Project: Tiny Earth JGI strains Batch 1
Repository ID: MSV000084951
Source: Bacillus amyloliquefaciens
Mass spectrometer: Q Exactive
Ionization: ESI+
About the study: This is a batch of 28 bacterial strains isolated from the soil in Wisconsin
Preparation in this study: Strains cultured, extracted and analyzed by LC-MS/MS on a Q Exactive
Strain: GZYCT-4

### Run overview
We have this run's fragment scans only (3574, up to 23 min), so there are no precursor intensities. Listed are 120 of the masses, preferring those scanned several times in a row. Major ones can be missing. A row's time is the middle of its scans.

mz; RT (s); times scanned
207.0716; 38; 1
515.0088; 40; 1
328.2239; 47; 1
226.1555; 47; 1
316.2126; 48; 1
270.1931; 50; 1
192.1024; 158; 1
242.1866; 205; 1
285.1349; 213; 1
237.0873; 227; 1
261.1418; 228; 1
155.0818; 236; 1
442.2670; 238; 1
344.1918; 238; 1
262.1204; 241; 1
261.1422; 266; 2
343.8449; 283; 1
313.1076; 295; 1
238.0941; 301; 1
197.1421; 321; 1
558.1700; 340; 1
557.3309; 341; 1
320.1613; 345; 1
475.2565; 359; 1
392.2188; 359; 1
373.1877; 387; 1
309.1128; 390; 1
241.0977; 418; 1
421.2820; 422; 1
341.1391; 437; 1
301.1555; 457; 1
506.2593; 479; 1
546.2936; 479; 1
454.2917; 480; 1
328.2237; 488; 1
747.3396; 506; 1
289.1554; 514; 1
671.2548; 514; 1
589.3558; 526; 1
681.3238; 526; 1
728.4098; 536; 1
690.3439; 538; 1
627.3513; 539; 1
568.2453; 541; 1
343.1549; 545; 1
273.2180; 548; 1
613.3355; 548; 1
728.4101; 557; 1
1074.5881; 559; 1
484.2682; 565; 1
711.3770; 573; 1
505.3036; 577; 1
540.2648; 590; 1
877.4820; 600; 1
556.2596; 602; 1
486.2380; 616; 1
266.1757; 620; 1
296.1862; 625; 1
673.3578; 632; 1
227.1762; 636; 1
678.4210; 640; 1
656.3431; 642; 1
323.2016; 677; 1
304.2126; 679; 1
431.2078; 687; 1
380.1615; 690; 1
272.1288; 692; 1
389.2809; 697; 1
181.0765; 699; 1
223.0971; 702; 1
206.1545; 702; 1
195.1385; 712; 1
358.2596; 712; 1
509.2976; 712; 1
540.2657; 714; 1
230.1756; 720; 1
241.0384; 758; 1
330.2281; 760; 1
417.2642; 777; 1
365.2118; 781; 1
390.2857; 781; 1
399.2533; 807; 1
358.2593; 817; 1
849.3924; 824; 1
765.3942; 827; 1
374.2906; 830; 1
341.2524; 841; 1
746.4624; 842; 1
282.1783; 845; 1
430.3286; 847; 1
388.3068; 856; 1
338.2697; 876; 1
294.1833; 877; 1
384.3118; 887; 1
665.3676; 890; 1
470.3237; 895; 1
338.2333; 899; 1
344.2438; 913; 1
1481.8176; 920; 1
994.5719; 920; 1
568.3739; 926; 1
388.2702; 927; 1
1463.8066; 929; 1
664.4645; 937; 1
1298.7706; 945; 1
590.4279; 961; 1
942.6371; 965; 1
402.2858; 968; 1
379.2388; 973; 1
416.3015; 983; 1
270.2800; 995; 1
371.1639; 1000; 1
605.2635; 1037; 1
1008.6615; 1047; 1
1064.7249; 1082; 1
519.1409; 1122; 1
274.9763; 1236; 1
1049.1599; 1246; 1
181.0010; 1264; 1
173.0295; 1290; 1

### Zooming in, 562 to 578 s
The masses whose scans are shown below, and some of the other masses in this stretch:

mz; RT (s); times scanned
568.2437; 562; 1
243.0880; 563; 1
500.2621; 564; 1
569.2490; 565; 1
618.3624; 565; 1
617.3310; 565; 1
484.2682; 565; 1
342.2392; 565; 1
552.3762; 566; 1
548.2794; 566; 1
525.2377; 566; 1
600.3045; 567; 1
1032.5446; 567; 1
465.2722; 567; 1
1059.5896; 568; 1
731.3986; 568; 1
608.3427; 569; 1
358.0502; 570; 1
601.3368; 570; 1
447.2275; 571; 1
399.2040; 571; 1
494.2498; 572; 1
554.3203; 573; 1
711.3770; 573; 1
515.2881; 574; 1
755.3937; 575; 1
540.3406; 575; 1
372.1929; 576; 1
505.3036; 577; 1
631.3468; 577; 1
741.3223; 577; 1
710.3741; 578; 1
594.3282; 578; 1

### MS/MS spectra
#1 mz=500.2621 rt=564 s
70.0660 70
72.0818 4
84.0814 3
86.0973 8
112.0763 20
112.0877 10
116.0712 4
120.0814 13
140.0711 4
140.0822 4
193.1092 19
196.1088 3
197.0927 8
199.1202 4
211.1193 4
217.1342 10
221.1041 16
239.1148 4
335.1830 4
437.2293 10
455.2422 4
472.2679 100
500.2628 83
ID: Neutral losses: CO to 472.2679. Fragments with one fitting formula: 120.0814 C8H10N+, 112.0877 C5H10N3+, 112.0763 C6H10NO+, 86.0973 C5H12N+. No formula scored well. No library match.

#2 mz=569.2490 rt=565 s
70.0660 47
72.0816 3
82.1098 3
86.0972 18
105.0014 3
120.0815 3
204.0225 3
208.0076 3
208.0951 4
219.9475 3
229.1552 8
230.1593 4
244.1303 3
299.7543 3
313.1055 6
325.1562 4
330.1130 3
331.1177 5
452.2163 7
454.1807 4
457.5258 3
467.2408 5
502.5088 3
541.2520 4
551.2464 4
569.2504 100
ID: Fragments with one fitting formula: 120.0815 C8H10N+, 86.0972 C5H12N+. Often a marker: 86.0972 (leucine or isoleucine immonium); isomers are possible. No formula scored well. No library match.

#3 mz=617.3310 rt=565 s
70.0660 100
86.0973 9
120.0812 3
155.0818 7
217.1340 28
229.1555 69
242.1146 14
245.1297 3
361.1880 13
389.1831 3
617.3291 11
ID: Ion C30H45N6O8+, likely [M+H]+ of C30H44N6O8; structure open. (p = 0.78).
Fragment ions:
- 617.3291 C30H45N6O8+ precursor
- 242.1146 C10H16N3O4+
- 229.1555 C11H21N2O3+
- 217.1340 C13H17N2O+
- 155.0818 C7H11N2O2+
- 86.0973 C5H12N+
- 70.0660 C4H8N+

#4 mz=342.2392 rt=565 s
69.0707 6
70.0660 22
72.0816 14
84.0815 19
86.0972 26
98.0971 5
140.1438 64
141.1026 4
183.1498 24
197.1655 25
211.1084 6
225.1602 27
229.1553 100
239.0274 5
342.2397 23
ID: Ion C17H32N3O4+, likely [M+H]+ of C17H31N3O4; structure open. (p = 0.84). Class: Carboxylic acids and derivatives.
Fragment ions:
- 342.2397 C17H32N3O4+ precursor
- 229.1553 C11H21N2O3+
- 225.1602 C12H21N2O2+
- 211.1084 C10H15N2O3+
- 197.1655 C11H21N2O+
- 183.1498 C10H19N2O+
- 141.1026 C7H13N2O+
- 140.1438 C9H18N+
- 98.0971 C6H12N+
- 86.0972 C5H12N+
- 84.0815 C5H10N+
- 72.0816 C4H10N+
- 70.0660 C4H8N+
- 69.0707 C5H9+

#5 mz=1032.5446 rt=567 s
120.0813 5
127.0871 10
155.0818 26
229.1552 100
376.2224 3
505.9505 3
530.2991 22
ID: Fragments with one fitting formula: 155.0818 C7H11N2O2+, 127.0871 C6H11N2O+. No formula scored well. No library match.

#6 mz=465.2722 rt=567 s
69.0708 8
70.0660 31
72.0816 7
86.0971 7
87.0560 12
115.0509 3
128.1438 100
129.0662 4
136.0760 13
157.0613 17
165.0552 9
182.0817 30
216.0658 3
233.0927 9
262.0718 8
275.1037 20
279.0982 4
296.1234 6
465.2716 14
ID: Fragments with one fitting formula: 157.0613 C6H9N2O3+, 136.0760 C8H10NO+, 128.1438 C8H18N+, 87.0560 C3H7N2O+, 86.0971 C5H12N+. No formula scored well. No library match.

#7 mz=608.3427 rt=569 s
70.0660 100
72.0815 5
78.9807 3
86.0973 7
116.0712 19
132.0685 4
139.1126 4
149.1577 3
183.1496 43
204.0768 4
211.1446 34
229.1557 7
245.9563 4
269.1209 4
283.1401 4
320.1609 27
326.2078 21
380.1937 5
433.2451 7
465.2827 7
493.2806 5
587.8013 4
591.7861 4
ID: Ion C28H46N7O8+, likely [M+H]+ of C28H45N7O8; structure open. (p = 0.77).
Fragment ions:
- 465.2827 C22H37N6O5+
- 380.1937 C17H26N5O5+
- 326.2078 C16H28N3O4+
- 320.1609 C16H22N3O4+
- 229.1557 C11H21N2O3+
- 211.1446 C11H19N2O2+
- 183.1496 C10H19N2O+
- 139.1126 C9H15O+
- 116.0712 C5H10NO2+
- 86.0973 C5H12N+
- 72.0815 C4H10N+
- 70.0660 C4H8N+

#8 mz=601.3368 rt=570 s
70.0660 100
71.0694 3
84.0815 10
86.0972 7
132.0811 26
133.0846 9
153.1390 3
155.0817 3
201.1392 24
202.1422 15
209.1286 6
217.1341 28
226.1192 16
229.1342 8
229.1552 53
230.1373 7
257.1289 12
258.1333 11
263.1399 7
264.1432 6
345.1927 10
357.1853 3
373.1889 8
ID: Ion C30H45N6O7+, likely [M+H]+ of C30H44N6O7; structure open. (p = 0.99). Class: Polypeptides.
Fragment ions:
- 373.1889 C19H25N4O4+
- 263.1399 C14H19N2O3+
- 258.1333 C10H18N4O4+•
- 257.1289 C15H17N2O2+
- 229.1552 C11H21N2O3+
- 229.1342 C14H17N2O+
- 226.1192 C10H16N3O3+
- 217.1341 C13H17N2O+
- 209.1286 C11H17N2O2+
- 201.1392 C13H17N2+
- 132.0811 C9H10N+
- 86.0972 C5H12N+
- 84.0815 C5H10N+
- 70.0660 C4H8N+

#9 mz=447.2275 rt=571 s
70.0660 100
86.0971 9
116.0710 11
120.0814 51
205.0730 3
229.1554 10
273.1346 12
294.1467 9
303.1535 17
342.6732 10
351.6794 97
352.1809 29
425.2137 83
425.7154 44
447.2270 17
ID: Fragments with one fitting formula: 120.0814 C8H10N+, 116.0710 C5H10NO2+, 86.0971 C5H12N+. Often a marker: 120.0814 (phenylalanine immonium); isomers are possible. No formula scored well. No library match.

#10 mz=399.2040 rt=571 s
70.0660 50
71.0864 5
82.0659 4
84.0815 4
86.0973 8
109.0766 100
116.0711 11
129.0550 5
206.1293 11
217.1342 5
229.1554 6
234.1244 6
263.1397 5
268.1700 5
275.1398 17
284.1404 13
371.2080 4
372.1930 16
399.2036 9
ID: Ion C21H27N4O4+, likely [M+H]+ of C21H26N4O4; structure open. (p = 0.94). Class: Carboxylic acids and derivatives.
Fragment ions:
- 399.2036 C21H27N4O4+ precursor
- 372.1930 C20H26N3O4+ (loss of HCN)
- 284.1404 C16H18N3O2+
- 275.1398 C15H19N2O3+
- 268.1700 C18H22NO+
- 263.1397 C14H19N2O3+
- 234.1244 C12H16N3O2+
- 229.1554 C11H21N2O3+
- 217.1342 C13H17N2O+
- 206.1293 C11H16N3O+
- 129.0550 C6H9O3+
- 116.0711 C5H10NO2+
- 109.0766 C6H9N2+
- 86.0973 C5H12N+
- 82.0659 C5H8N+
- 71.0864 C5H11+
- 70.0660 C4H8N+

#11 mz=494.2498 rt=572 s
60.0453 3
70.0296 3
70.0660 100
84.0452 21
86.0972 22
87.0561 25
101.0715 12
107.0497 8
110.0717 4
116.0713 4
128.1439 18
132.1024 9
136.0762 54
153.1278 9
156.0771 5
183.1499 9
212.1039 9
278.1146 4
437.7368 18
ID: Fragments with one fitting formula: 153.1278 C10H17O+, 136.0762 C8H10NO+, 132.1024 C6H14NO2+, 128.1439 C8H18N+, 107.0497 C7H7O+, 101.0715 C4H9N2O+, 87.0561 C3H7N2O+, 86.0972 C5H12N+, 84.0452 C4H6NO+. Often a marker: 136.0762 (tyrosine immonium), 86.0972 (leucine or isoleucine immonium), 84.0452 (glutamate or glutamine fragment); isomers are possible. No formula scored well. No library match.

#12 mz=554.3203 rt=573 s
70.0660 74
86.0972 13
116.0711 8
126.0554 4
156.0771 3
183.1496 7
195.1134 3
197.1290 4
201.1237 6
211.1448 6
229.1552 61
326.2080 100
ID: Ion C26H44N5O8+, likely [M+H]+ of C26H43N5O8; structure open. (p = 0.98).
Candidates for C26H43N5O8 [M+H]+, with the chance of each:
- CCC(C)C(NC(=O)C1CCCN1C(=O)C1CCCN1C(=O)C(NC(=O)C(N)CC(=O)O)C(C)CC)C(=O)O (in silico) 0.11
- something else 0.89
Fragment ions:
- 326.2080 C16H28N3O4+
- 229.1552 C11H21N2O3+
- 211.1448 C11H19N2O2+
- 201.1237 C9H17N2O3+
- 197.1290 C10H17N2O2+
- 183.1496 C10H19N2O+
- 126.0554 C6H8NO2+
- 116.0711 C5H10NO2+
- 86.0972 C5H12N+
- 70.0660 C4H8N+

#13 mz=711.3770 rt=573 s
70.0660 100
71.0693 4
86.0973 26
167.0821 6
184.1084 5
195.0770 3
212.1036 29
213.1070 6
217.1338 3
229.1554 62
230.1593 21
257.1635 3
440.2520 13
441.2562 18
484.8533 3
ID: Ion formula probably C32H52N7O11+. What was isolated is the M+1 isotope of that ion. (p = 0.60)

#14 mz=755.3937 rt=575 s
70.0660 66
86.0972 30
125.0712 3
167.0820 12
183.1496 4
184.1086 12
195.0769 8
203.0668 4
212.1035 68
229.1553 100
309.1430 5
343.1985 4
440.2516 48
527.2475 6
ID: Ion C33H55N8O12+, likely [M+H]+ of C33H54N8O12; structure open. (p = 0.87).
Fragment ions:
- 527.2475 C22H35N6O9+
- 309.1430 C11H17N8O3+
- 229.1553 C11H21N2O3+
- 212.1035 C9H14N3O3+
- 195.0769 C9H11N2O3+
- 184.1086 C8H14N3O2+
- 167.0820 C8H11N2O2+
- 86.0972 C5H12N+
- 70.0660 C4H8N+

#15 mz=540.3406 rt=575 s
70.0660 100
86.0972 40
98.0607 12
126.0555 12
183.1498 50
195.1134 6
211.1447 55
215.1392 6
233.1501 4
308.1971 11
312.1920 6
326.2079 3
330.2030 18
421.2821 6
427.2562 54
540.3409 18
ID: Tentatively CCC(C)C(N)C(=O)N1CCCC1C(=O)N1CCCC1C(=O)NC(CC(C)C)C(=O)NC(C(=O)O)C(C)O or a related isomer (C26H45N5O7, [M+H]+). (p = 0.52).
Candidates for C26H45N5O7 [M+H]+, with the chance of each:
- CCC(C)C(N)C(=O)N1CCCC1C(=O)N1CCCC1C(=O)NC(CC(C)C)C(=O)NC(C(=O)O)C(C)O 0.28
- CCC(C)C(N)C(=O)N1CCCC1C(=O)N1CCCC1C(=O)NC(C(=O)NC(C(=O)O)C(C)O)C(C)CC (in silico) 0.03
- CC(C)CC(N)C(=O)N1CCCC1C(=O)N1CCCC1C(=O)NC(CC(C)C)C(=O)NC(C(=O)O)C(C)O (in silico) 0.03
- something else 0.66
Fragment ions:
- 540.3409 C26H46N5O7+ precursor
- 427.2562 C20H35N4O6+
- 421.2821 C22H37N4O4+
- 330.2030 C15H28N3O5+
- 308.1971 C16H26N3O3+
- 215.1392 C10H19N2O3+
- 211.1447 C11H19N2O2+
- 195.1134 C10H15N2O2+
- 183.1498 C10H19N2O+
- 126.0555 C6H8NO2+
- 98.0607 C5H8NO+
- 86.0972 C5H12N+
- 70.0660 C4H8N+

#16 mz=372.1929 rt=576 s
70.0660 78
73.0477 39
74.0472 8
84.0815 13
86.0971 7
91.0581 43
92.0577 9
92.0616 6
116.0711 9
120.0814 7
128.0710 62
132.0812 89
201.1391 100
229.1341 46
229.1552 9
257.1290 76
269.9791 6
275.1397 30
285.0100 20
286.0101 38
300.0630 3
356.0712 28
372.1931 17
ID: Ion C20H26N3O4+, likely [M+H]+ of C20H25N3O4; structure open. (p = 0.86). Class: Carboxylic acids and derivatives.
Candidates for C20H25N3O4 [M+H]+, with the chance of each:
- O=C(O)C1CCCN1C(=O)C(Cc1ccccc1)N1CN2CCCC2C1=O (in silico) 0.10
- something else 0.90
Fragment ions:
- 372.1931 C20H26N3O4+ precursor
- 275.1397 C15H19N2O3+ (loss of C5H7NO)
- 257.1290 C15H17N2O2+
- 229.1552 C11H21N2O3+
- 229.1341 C14H17N2O+
- 201.1391 C13H17N2+
- 132.0812 C9H10N+
- 128.0710 C6H10NO2+
- 120.0814 C8H10N+
- 116.0711 C5H10NO2+
- 86.0971 C5H12N+
- 84.0815 C5H10N+
- 70.0660 C4H8N+

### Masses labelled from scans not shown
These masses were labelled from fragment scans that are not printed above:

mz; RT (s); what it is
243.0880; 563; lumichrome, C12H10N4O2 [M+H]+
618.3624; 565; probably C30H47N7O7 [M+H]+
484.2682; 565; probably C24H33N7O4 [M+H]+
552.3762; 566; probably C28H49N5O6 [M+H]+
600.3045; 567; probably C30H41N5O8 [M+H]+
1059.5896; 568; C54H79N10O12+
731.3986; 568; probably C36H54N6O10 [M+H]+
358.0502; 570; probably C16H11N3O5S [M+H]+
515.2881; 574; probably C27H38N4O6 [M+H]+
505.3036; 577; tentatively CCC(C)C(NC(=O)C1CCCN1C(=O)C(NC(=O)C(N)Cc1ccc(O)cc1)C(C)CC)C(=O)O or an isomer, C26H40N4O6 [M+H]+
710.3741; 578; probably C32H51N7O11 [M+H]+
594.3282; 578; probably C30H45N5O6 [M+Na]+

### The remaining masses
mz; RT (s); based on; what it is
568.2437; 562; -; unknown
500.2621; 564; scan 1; unknown
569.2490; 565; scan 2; unknown
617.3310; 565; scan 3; probably C30H44N6O8 [M+H]+
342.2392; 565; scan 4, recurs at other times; probably C17H31N3O4 [M+H]+ (perhaps background, or a peak's tail)
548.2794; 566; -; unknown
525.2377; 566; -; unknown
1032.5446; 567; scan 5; unknown
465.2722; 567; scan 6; unknown
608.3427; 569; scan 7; probably C28H45N7O8 [M+H]+
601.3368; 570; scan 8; probably C30H44N6O7 [M+H]+
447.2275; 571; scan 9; unknown
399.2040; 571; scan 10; probably C21H26N4O4 [M+H]+
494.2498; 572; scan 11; unknown
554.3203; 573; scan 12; probably C26H43N5O8 [M+H]+
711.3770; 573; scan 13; perhaps an isotope peak of C32H52N7O11+
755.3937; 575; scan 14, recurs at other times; probably C33H54N8O12 [M+H]+ (perhaps background, or a peak's tail)
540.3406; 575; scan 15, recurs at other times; tentatively CCC(C)C(N)C(=O)N1CCCC1C(=O)N1CCCC1C(=O)NC(CC(C)C)C(=O)NC(C(=O)O)C(C)O or an isomer, C26H45N5O7 [M+H]+ (perhaps background, or a peak's tail)
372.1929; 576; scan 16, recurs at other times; probably C20H25N3O4 [M+H]+ (perhaps background, or a peak's tail)
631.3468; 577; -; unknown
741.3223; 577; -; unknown